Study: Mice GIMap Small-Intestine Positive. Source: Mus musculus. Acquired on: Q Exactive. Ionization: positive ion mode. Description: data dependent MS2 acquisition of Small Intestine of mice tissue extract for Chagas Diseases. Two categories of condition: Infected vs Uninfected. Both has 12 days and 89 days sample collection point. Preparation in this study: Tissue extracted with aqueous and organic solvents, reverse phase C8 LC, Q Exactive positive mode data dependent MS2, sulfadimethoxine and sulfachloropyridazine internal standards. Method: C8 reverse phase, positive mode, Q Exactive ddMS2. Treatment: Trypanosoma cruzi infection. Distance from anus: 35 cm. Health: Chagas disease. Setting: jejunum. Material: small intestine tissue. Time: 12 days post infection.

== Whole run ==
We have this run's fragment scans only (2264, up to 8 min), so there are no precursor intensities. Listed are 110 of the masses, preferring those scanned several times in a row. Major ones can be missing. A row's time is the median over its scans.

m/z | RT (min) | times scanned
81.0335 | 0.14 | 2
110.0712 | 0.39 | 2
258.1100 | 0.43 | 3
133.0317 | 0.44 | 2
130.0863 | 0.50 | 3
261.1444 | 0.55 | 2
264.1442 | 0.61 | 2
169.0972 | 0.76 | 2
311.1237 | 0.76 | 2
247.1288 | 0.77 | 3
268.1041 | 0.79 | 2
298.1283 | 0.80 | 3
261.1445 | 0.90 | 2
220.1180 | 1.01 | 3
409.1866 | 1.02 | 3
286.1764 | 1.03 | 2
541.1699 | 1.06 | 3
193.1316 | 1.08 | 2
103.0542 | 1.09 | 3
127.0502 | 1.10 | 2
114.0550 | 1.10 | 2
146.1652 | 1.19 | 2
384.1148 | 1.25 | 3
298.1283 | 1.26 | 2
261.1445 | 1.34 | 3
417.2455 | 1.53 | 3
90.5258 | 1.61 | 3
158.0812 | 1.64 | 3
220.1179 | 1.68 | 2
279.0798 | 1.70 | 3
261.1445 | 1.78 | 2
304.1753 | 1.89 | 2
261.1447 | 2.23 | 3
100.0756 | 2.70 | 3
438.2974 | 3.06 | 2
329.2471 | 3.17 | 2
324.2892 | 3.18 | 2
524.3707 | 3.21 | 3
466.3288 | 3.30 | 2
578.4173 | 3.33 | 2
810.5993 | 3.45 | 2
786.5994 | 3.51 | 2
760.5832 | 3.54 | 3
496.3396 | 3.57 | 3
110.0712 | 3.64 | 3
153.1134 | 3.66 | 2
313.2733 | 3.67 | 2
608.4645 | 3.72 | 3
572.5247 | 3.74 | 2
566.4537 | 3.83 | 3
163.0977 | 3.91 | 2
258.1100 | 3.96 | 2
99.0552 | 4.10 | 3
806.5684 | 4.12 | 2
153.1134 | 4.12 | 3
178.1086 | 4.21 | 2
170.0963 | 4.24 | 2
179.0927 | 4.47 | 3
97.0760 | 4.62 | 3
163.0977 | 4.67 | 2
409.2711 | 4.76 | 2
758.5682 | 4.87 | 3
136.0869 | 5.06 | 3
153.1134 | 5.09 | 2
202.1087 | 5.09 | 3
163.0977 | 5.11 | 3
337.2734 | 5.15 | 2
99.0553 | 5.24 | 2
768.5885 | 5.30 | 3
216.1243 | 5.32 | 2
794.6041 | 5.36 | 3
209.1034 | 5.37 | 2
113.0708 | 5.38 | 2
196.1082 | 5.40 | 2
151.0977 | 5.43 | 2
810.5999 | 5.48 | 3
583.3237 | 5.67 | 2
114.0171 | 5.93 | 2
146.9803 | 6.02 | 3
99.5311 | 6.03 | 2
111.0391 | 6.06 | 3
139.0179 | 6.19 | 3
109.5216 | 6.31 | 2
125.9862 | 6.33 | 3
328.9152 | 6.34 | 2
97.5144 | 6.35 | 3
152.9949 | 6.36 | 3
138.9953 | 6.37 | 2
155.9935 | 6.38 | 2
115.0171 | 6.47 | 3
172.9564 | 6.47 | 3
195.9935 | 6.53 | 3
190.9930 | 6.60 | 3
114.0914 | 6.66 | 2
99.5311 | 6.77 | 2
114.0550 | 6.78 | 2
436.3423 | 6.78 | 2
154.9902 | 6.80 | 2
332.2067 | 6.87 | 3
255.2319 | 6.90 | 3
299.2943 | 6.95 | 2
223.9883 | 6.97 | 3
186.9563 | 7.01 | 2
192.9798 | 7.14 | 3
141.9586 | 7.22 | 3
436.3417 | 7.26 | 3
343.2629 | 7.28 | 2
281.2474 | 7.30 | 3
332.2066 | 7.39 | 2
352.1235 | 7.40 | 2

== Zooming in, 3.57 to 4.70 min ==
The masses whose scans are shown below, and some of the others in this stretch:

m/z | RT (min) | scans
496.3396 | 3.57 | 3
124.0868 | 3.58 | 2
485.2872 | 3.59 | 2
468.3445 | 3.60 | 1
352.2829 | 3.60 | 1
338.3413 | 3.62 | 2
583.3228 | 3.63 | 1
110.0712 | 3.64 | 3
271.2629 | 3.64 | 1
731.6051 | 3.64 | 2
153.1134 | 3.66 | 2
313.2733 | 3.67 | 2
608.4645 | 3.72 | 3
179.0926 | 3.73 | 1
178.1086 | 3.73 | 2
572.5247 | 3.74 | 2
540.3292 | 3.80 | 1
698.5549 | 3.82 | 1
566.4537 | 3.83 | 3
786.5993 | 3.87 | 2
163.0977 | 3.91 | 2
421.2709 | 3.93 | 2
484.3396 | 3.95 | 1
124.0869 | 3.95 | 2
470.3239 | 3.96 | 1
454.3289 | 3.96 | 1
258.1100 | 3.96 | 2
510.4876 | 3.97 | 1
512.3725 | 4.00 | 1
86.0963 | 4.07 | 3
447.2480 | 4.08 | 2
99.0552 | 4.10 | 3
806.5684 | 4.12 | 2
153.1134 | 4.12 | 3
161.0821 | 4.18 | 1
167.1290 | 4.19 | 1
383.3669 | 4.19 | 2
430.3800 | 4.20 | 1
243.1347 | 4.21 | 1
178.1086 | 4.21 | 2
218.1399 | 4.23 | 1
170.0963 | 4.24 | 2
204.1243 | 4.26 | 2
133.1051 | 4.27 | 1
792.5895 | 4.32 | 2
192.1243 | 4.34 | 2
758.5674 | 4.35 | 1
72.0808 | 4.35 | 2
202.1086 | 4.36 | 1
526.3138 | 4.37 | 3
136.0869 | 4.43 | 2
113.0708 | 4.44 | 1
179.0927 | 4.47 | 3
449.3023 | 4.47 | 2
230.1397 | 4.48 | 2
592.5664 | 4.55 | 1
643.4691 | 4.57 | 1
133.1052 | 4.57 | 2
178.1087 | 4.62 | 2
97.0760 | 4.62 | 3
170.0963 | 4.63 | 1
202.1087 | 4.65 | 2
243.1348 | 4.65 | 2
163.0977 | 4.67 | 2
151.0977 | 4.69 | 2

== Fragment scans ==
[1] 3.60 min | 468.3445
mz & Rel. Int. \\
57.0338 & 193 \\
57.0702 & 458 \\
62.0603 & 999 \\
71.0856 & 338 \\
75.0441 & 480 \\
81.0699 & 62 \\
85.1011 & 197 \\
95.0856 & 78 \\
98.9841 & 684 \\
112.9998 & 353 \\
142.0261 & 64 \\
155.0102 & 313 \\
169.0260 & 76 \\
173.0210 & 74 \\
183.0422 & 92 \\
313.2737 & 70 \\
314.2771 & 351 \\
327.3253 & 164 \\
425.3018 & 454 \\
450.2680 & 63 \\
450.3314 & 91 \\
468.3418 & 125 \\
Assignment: A weak lead: LPE O-18:0, C23H50NO6P, [M+H]+.
Fragment ions:
- 468.3418: C23H51NO6P+ precursor
- 425.3018: C21H46O6P+ loss of C2H5N
- 327.3253: C21H43O2+
- 313.2737: C19H37O3+
- 183.0422: C5H12O5P+
- 173.0210: C3H10O6P+
- 169.0260: C4H10O5P+
- 155.0102: C3H8O5P+
- 142.0261: C2H9NO4P+
- 112.9998: CH6O4P+
- 98.9841: H4O4P+
- 95.0856: C7H11+
- 85.1011: C6H13+
- 81.0699: C6H9+
- 75.0441: C3H7O2+
- 71.0856: C5H11+
- 62.0603: C2H8NO+
- 57.0702: C4H9+
- 57.0338: C3H5O+

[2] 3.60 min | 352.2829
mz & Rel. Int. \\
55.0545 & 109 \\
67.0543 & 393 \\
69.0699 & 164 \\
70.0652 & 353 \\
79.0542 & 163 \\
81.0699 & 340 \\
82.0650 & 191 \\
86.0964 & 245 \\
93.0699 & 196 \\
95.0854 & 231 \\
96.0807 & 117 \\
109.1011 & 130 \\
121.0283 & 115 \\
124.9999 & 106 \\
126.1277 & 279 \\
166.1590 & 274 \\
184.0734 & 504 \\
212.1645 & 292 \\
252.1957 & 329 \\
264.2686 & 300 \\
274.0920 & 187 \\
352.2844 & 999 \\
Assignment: Low-mass fragments fit 166.1590 C11H20N+, 126.1277 C8H16N+, 109.1011 C8H13+, 96.0807 C6H10N+, 95.0854 C7H11+, 93.0699 C7H9+, 86.0964 C5H12N+, 82.0650 C5H8N+, 81.0699 C6H9+, 79.0542 C6H7+, 70.0652 C4H8N+, 69.0699 C5H9+, 67.0543 C5H7+, 55.0545 C4H7+. No formula scored well. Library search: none.

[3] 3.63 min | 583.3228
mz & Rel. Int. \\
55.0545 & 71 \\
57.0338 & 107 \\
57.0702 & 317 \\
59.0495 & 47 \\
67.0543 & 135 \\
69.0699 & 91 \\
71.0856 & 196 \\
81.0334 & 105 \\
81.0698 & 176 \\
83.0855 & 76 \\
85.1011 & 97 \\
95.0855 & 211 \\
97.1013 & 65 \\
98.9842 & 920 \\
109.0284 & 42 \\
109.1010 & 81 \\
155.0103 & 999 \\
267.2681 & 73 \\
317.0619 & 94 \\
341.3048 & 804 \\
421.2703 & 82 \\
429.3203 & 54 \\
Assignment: Probably LPI 18:0, C27H53O12P, as [M+H-H2O]+.
Fragment ions:
- 429.3203: C24H45O6+
- 421.2703: C21H42O6P+
- 341.3048: C21H41O3+
- 267.2681: C18H35O+
- 155.0103: C3H8O5P+
- 109.1010: C8H13+
- 109.0284: C6H5O2+
- 98.9842: H4O4P+
- 97.1013: C7H13+
- 95.0855: C7H11+
- 85.1011: C6H13+
- 83.0855: C6H11+
- 81.0698: C6H9+
- 81.0334: C5H5O+
- 71.0856: C5H11+
- 69.0699: C5H9+
- 67.0543: C5H7+
- 59.0495: C3H7O+
- 57.0702: C4H9+
- 57.0338: C3H5O+
- 55.0545: C4H7+

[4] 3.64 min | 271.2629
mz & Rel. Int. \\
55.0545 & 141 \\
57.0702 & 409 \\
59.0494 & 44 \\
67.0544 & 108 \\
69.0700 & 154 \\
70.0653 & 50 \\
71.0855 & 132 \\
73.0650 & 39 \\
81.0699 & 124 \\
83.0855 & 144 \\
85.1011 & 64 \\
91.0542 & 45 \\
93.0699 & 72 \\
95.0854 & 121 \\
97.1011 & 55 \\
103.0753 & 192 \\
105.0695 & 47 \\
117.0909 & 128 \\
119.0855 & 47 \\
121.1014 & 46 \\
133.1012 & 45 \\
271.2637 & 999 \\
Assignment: Low-mass fragments fit 117.0909 C6H13O2+, 103.0753 C5H11O2+, 97.1011 C7H13+, 85.1011 C6H13+, 83.0855 C6H11+, 73.0650 C4H9O+, 71.0855 C5H11+, 70.0653 C4H8N+, 69.0700 C5H9+, 67.0544 C5H7+, 59.0494 C3H7O+, 57.0702 C4H9+, 55.0545 C4H7+. No formula scored well. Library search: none.

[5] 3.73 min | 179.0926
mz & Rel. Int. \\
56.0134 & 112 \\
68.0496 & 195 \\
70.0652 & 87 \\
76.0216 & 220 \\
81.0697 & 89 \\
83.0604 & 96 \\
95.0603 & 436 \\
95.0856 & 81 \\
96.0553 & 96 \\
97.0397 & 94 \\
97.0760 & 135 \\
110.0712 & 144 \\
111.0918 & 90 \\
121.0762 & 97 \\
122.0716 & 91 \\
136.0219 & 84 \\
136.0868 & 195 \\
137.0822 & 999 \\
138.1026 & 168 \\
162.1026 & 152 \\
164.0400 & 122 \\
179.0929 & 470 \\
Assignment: C8H11N4O+; most likely C8H10N4O as [M+H]+. No structure assigned.
Fragment ions:
- 179.0929: C8H11N4O+ precursor
- 137.0822: C6H9N4+ loss of C2H2O
- 136.0868: C7H10N3+ loss of HNCO
- 122.0716: C6H8N3+ loss of C2H3NO
- 121.0762: C7H9N2+ loss of CH2N2O
- 111.0918: C6H11N2+ loss of C2N2O
- 110.0712: C5H8N3+ loss of C3H3NO
- 97.0760: C5H9N2+ loss of C3H2N2O
- 97.0397: C4H5N2O+ loss of C4H6N2
- 96.0553: C4H6N3+ loss of C4H5NO
- 95.0603: C5H7N2+ loss of C3H4N2O
- 83.0604: C4H7N2+ loss of C4H4N2O
- 81.0697: C6H9+ loss of C2H2N4O
- 70.0652: C4H8N+
- 68.0496: C4H6N+
- 56.0134: C2H2NO+

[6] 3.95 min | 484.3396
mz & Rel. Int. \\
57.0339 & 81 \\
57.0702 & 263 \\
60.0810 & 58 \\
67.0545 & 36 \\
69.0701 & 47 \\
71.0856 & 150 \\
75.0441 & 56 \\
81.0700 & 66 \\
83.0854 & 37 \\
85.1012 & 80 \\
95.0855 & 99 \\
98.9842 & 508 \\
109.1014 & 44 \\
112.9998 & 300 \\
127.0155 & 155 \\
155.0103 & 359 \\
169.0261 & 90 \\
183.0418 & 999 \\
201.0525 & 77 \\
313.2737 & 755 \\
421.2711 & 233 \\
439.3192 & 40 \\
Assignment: Tentative composition C23H51NO7P+. This ion alone may not settle the call.
Fragment ions:
- 421.2711: C21H42O6P+
- 313.2737: C19H37O3+
- 201.0525: C5H14O6P+
- 183.0418: C5H12O5P+
- 169.0261: C4H10O5P+
- 155.0103: C3H8O5P+
- 127.0155: C2H8O4P+
- 112.9998: CH6O4P+
- 109.1014: C8H13+
- 98.9842: H4O4P+
- 95.0855: C7H11+
- 85.1012: C6H13+
- 81.0700: C6H9+
- 75.0441: C3H7O2+
- 71.0856: C5H11+
- 69.0701: C5H9+
- 60.0810: C3H10N+
- 57.0702: C4H9+
- 57.0339: C3H5O+

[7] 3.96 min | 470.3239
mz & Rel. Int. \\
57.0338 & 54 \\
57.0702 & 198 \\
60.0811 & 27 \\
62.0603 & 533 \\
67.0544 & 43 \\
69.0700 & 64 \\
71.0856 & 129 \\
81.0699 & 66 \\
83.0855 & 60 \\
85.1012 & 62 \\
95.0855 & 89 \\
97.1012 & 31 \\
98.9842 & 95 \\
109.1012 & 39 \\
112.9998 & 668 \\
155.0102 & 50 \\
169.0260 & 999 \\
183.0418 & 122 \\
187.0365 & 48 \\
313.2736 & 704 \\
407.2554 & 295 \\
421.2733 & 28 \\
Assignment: Tentative composition C22H49NO7P+. Class: Glycerophospholipids.
Fragment ions:
- 407.2554: C20H40O6P+
- 313.2736: C19H37O3+
- 187.0365: C4H12O6P+
- 183.0418: C5H12O5P+
- 169.0260: C4H10O5P+
- 155.0102: C3H8O5P+
- 112.9998: CH6O4P+
- 98.9842: H4O4P+
- 95.0855: C7H11+
- 85.1012: C6H13+
- 83.0855: C6H11+
- 81.0699: C6H9+
- 71.0856: C5H11+
- 69.0700: C5H9+
- 67.0544: C5H7+
- 57.0702: C4H9+
- 57.0338: C3H5O+

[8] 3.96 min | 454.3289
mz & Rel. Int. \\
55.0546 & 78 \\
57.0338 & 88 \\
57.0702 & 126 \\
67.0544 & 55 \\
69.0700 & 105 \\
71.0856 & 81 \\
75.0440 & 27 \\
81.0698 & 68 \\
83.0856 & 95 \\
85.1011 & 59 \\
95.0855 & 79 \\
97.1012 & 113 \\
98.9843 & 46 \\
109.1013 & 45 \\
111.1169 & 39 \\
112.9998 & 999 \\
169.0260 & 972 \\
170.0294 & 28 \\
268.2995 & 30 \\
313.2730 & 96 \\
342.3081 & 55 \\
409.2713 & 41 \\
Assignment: Tentative composition C22H49NO6P+.
Fragment ions:
- 409.2713: C20H42O6P+ loss of C2H7N
- 313.2730: C19H37O3+
- 169.0260: C4H10O5P+
- 112.9998: CH6O4P+
- 109.1013: C8H13+
- 98.9843: H4O4P+
- 97.1012: C7H13+
- 95.0855: C7H11+
- 85.1011: C6H13+
- 83.0856: C6H11+
- 81.0698: C6H9+
- 71.0856: C5H11+
- 69.0700: C5H9+
- 67.0544: C5H7+
- 57.0702: C4H9+
- 57.0338: C3H5O+
- 55.0546: C4H7+

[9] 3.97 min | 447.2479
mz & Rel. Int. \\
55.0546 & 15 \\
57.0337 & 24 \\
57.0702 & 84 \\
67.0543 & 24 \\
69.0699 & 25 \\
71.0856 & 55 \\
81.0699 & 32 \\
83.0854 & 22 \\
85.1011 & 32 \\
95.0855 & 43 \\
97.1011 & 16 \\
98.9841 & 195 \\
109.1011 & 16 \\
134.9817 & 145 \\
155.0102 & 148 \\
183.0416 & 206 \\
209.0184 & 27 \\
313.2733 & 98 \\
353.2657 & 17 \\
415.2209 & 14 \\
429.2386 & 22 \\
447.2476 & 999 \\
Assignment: [M+Na]+ of C20H41O7P; a weak lead is CCCCCCCCCCCCCCCC(=O)OCC(O)COP(=O)(O)OC or something close to it. Class: Glycerophospholipids.
Fragment ions:
- 447.2476: C20H41NaO7P+ precursor
- 429.2386: C20H39NaO6P+ loss of H2O
- 415.2209: C19H37NaO6P+ loss of CH4O
- 353.2657: C19H38NaO4+ loss of CH3O3P
- 313.2733: C19H37O3+
- 209.0184: C4H11NaO6P+
- 134.9817: CH5NaO4P+
- 109.1011: C8H13+
- 97.1011: C7H13+
- 95.0855: C7H11+
- 85.1011: C6H13+
- 83.0854: C6H11+
- 81.0699: C6H9+
- 71.0856: C5H11+
- 69.0699: C5H9+
- 67.0543: C5H7+
- 57.0702: C4H9+
- 57.0337: C3H5O+
- 55.0546: C4H7+

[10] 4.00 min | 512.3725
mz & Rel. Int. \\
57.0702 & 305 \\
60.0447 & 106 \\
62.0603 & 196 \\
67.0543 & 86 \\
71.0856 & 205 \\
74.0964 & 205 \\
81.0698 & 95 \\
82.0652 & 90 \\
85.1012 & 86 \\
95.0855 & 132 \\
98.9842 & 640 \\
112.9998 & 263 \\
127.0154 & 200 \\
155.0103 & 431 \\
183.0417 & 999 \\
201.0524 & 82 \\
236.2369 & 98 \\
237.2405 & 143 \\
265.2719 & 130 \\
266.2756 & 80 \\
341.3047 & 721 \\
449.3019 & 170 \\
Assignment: Tentative composition C25H55NO7P+.
Fragment ions:
- 449.3019: C23H46O6P+
- 341.3047: C21H41O3+
- 236.2369: C16H30N+
- 201.0524: C5H14O6P+
- 183.0417: C5H12O5P+
- 155.0103: C3H8O5P+
- 127.0154: C2H8O4P+
- 112.9998: CH6O4P+
- 98.9842: H4O4P+
- 95.0855: C7H11+
- 85.1012: C6H13+
- 81.0698: C6H9+
- 71.0856: C5H11+
- 67.0543: C5H7+
- 57.0702: C4H9+

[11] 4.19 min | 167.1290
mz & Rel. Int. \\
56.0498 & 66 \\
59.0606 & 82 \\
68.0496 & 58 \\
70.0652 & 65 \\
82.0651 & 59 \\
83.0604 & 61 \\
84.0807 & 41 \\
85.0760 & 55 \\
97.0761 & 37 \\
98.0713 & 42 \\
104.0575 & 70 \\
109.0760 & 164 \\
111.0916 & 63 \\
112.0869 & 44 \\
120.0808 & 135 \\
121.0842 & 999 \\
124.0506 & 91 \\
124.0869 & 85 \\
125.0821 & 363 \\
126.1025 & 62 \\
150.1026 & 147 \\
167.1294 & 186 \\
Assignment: Ion formula C8H15N4+; adduct and structure open.

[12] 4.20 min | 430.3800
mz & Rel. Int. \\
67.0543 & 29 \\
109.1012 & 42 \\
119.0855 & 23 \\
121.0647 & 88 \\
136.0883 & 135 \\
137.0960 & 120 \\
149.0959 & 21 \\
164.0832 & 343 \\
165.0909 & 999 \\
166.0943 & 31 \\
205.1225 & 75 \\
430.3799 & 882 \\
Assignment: Low-mass fragments fit 137.0960 C9H13O+, 121.0647 C8H9O+. Ranked ion formulas (unconfirmed): C25H53NO2P+ 0.08. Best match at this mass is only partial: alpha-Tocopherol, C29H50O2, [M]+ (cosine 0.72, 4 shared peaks).

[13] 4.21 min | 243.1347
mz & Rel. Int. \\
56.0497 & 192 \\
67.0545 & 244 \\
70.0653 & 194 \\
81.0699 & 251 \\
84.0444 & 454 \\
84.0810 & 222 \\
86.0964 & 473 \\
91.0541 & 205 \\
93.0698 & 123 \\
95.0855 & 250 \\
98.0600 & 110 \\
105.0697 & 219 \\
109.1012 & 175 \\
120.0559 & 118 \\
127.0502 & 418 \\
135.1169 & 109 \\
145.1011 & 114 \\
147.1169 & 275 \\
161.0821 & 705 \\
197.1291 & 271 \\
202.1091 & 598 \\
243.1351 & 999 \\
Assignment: Tentative composition C12H15N6+. This ion alone may not settle the call.
Fragment ions:
- 243.1351: C12H15N6+ precursor
- 202.1091: C10H12N5+ loss of C2H3N
- 161.0821: C8H9N4+ loss of C4H6N2
- 120.0559: C6H6N3+
- 109.1012: C8H13+
- 105.0697: C8H9+
- 95.0855: C7H11+
- 93.0698: C7H9+
- 91.0541: C7H7+
- 84.0810: C5H10N+
- 81.0699: C6H9+
- 70.0653: C4H8N+
- 67.0545: C5H7+
- 56.0497: C3H6N+

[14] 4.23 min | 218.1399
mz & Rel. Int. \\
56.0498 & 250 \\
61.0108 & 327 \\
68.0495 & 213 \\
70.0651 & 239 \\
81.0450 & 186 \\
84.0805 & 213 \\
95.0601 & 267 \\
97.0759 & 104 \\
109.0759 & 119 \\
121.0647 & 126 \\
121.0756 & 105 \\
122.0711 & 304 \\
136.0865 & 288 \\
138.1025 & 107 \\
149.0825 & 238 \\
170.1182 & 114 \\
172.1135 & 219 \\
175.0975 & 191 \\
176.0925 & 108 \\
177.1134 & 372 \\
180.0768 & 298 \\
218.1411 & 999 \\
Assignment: Tentative composition C11H16N5+.
Fragment ions:
- 218.1411: C11H16N5+ precursor
- 176.0925: C8H10N5+ loss of C3H6
- 175.0975: C9H11N4+ loss of C2H5N
- 149.0825: C7H9N4+ loss of C4H7N
- 138.1025: C7H12N3+ loss of C4H4N2
- 136.0865: C7H10N3+ loss of C4H6N2
- 122.0711: C6H8N3+ loss of C5H8N2
- 121.0756: C7H9N2+ loss of C4H7N3
- 109.0759: C6H9N2+
- 97.0759: C5H9N2+
- 95.0601: C5H7N2+
- 84.0805: C5H10N+
- 81.0450: C4H5N2+
- 70.0651: C4H8N+
- 68.0495: C4H6N+
- 56.0498: C3H6N+

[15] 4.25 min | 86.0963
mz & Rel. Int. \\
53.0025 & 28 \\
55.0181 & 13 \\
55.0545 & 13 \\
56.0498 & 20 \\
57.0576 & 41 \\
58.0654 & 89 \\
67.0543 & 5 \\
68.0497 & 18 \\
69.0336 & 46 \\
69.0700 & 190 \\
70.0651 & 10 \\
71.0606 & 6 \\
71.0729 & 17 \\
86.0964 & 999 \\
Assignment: C5H12N+; most likely C5H11N as [M+H]+. No structure assigned.
Fragment ions:
- 86.0964: C5H12N+ precursor
- 70.0651: C4H8N+ loss of CH4
- 69.0700: C5H9+ loss of NH3
- 58.0654: C3H8N+ loss of C2H4
- 56.0498: C3H6N+ loss of C2H6
- 55.0545: C4H7+ loss of CH5N

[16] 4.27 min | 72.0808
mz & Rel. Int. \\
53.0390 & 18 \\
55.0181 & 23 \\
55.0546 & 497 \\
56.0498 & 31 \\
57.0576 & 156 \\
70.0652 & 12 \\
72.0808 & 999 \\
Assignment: Ion formula C4H10N+; adduct and structure open.
Fragment ions:
- 72.0808: C4H10N+ precursor
- 56.0498: C3H6N+ loss of CH4
- 55.0546: C4H7+ loss of NH3

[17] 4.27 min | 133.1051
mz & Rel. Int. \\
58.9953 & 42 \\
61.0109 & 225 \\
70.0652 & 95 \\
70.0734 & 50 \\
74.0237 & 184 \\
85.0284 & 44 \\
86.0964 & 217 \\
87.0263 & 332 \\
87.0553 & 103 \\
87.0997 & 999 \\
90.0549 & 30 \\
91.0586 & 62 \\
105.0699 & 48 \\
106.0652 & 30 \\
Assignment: Precursor loses CH2O2 to 87.0997. No formula scored well. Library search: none.

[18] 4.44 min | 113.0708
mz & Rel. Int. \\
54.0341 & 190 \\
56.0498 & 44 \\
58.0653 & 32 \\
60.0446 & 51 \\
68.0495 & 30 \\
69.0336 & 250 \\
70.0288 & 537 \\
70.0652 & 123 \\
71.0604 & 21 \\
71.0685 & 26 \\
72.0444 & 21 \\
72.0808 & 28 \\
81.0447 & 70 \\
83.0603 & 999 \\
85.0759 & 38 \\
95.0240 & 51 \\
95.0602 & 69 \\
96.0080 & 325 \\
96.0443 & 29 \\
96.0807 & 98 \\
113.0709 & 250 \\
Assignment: C5H9N2O+; most likely C5H8N2O as [M+H]+. No structure assigned.
Fragment ions:
- 113.0709: C5H9N2O+ precursor
- 95.0602: C5H7N2+ loss of H2O
- 83.0603: C4H7N2+ loss of CH2O
- 81.0447: C4H5N2+ loss of CH4O
- 70.0652: C4H8N+ loss of HNCO
- 70.0288: C3H4NO+ loss of C2H5N
- 69.0336: C4H5O+ loss of CH4N2
- 60.0446: C2H6NO+ loss of C3H3N
- 56.0498: C3H6N+ loss of C2H3NO
- 54.0341: C3H4N+ loss of C2H5NO
Candidates for C5H8N2O [M+H]+, with the chance of each:
- 2H-pyrimidin-1-ylmethanol, OCN1C=CC=NC1 0.13
- something else 0.87

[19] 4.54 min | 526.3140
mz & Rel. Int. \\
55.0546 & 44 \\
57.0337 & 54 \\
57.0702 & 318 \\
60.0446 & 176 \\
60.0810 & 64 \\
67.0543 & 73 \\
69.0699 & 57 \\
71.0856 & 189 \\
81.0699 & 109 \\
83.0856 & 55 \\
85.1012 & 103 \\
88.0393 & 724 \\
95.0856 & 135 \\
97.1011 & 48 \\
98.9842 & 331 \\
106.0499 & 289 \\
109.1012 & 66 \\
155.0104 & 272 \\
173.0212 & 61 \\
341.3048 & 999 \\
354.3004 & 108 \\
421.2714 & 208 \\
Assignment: A weak lead: LPS 18:0, C24H48NO9P, [M+H]+.
Fragment ions:
- 421.2714: C21H42O6P+
- 354.3004: C21H40NO3+
- 341.3048: C21H41O3+
- 173.0212: C3H10O6P+
- 155.0104: C3H8O5P+
- 109.1012: C8H13+
- 106.0499: C3H8NO3+
- 98.9842: H4O4P+
- 97.1011: C7H13+
- 95.0856: C7H11+
- 88.0393: C3H6NO2+
- 85.1012: C6H13+
- 83.0856: C6H11+
- 81.0699: C6H9+
- 71.0856: C5H11+
- 69.0699: C5H9+
- 67.0543: C5H7+
- 60.0810: C3H10N+
- 60.0446: C2H6NO+
- 57.0702: C4H9+
- 57.0337: C3H5O+
- 55.0546: C4H7+

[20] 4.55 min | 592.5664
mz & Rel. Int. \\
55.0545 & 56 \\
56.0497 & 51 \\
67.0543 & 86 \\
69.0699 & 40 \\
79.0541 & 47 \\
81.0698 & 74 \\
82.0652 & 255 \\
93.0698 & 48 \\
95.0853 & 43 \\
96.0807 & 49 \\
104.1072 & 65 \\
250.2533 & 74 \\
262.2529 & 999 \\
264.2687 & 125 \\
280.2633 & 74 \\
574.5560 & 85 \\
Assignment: A weak lead: Cer 38:2;O2, C38H73NO3, [M+H]+.
Fragment ions:
- 574.5560: C38H72NO2+ loss of H2O
- 280.2633: C18H34NO+
- 264.2687: C18H34N+
- 262.2529: C18H32N+
- 250.2533: C17H32N+
- 104.1072: C5H14NO+
- 96.0807: C6H10N+
- 95.0853: C7H11+
- 93.0698: C7H9+
- 82.0652: C5H8N+
- 81.0698: C6H9+
- 79.0541: C6H7+
- 67.0543: C5H7+
- 56.0497: C3H6N+
- 55.0545: C4H7+

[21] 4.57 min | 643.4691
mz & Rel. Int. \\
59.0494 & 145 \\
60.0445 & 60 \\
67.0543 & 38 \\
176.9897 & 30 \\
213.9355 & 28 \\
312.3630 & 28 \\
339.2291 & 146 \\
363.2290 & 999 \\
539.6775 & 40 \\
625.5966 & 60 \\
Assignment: Tentative composition C41H64NaO4+. This ion alone may not settle the call.
Fragment ions:
- 363.2290: C23H32NaO2+
- 339.2291: C21H32NaO2+
- 59.0494: C3H7O+

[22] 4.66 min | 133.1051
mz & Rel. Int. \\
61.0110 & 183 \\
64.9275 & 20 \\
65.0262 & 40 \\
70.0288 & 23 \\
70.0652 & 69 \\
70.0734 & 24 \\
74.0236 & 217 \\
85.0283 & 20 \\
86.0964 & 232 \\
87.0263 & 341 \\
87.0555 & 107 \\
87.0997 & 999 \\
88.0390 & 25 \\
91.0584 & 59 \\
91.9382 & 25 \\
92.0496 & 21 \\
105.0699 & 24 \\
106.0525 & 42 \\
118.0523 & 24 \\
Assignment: Precursor loses CH2O2 to 87.0997. No formula scored well. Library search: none.

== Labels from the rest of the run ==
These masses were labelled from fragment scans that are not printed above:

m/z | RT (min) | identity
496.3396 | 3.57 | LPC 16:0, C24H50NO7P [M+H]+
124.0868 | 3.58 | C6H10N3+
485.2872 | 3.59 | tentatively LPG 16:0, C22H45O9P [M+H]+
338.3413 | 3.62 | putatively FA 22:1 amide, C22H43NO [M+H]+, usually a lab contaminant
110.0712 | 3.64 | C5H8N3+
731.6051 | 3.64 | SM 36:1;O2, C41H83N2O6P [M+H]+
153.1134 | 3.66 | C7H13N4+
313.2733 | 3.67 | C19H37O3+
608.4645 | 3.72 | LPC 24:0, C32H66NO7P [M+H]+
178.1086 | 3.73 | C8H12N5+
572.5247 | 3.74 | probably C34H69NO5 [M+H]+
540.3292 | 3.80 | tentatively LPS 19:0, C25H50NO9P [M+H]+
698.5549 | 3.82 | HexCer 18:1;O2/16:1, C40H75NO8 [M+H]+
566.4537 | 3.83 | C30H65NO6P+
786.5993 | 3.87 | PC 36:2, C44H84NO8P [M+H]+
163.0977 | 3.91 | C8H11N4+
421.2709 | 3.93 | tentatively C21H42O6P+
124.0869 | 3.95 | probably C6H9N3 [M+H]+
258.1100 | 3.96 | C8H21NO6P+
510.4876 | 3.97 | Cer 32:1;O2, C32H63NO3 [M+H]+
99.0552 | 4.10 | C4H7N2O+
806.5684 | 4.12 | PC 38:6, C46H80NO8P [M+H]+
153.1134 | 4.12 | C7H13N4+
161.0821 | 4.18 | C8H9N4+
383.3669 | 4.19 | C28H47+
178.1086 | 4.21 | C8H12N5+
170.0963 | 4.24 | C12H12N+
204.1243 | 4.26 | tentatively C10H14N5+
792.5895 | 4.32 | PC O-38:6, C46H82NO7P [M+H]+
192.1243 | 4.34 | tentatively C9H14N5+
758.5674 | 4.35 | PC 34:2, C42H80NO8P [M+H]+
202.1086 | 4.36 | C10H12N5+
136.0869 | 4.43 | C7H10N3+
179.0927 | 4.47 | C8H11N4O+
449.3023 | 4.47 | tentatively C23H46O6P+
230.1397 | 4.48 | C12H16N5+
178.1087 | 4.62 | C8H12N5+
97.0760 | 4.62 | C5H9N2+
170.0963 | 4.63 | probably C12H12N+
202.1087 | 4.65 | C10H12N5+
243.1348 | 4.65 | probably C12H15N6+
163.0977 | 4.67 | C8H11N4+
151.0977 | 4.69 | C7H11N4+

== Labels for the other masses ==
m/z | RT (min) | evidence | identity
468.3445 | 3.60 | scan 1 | tentatively LPE O-18:0, C23H50NO6P [M+H]+
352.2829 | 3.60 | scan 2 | not assigned
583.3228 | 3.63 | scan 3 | likely LPI 18:0, C27H53O12P [M+H-H2O]+
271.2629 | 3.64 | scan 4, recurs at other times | not assigned (perhaps background, or a peak's tail)
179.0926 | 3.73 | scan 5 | probably C8H10N4O [M+H]+
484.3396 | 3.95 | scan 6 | tentatively C23H51NO7P+
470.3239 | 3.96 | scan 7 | tentatively C22H49NO7P+
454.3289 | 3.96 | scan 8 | tentatively C22H49NO6P+
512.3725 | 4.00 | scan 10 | tentatively C25H55NO7P+
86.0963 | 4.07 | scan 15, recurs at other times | probably C5H11N [M+H]+ (perhaps background, or a peak's tail)
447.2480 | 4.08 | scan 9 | tentatively CCCCCCCCCCCCCCCC(=O)OCC(O)COP(=O)(O)OC or an isomer, C20H41O7P [M+Na]+
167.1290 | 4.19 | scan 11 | probably C8H15N4+
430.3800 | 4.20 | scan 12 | not assigned
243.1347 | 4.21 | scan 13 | tentatively C12H15N6+
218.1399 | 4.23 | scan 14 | tentatively C11H16N5+
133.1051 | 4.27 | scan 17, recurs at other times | not assigned (perhaps background, or a peak's tail)
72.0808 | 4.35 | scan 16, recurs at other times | C4H10N+ (perhaps background, or a peak's tail)
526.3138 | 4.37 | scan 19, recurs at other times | tentatively LPS 18:0, C24H48NO9P [M+H]+ (perhaps background, or a peak's tail)
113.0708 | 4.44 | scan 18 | probably C5H8N2O [M+H]+
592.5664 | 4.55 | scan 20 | tentatively Cer 38:2;O2, C38H73NO3 [M+H]+
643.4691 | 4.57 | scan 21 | tentatively C41H64NaO4+
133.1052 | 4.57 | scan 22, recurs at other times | not assigned (perhaps background, or a peak's tail)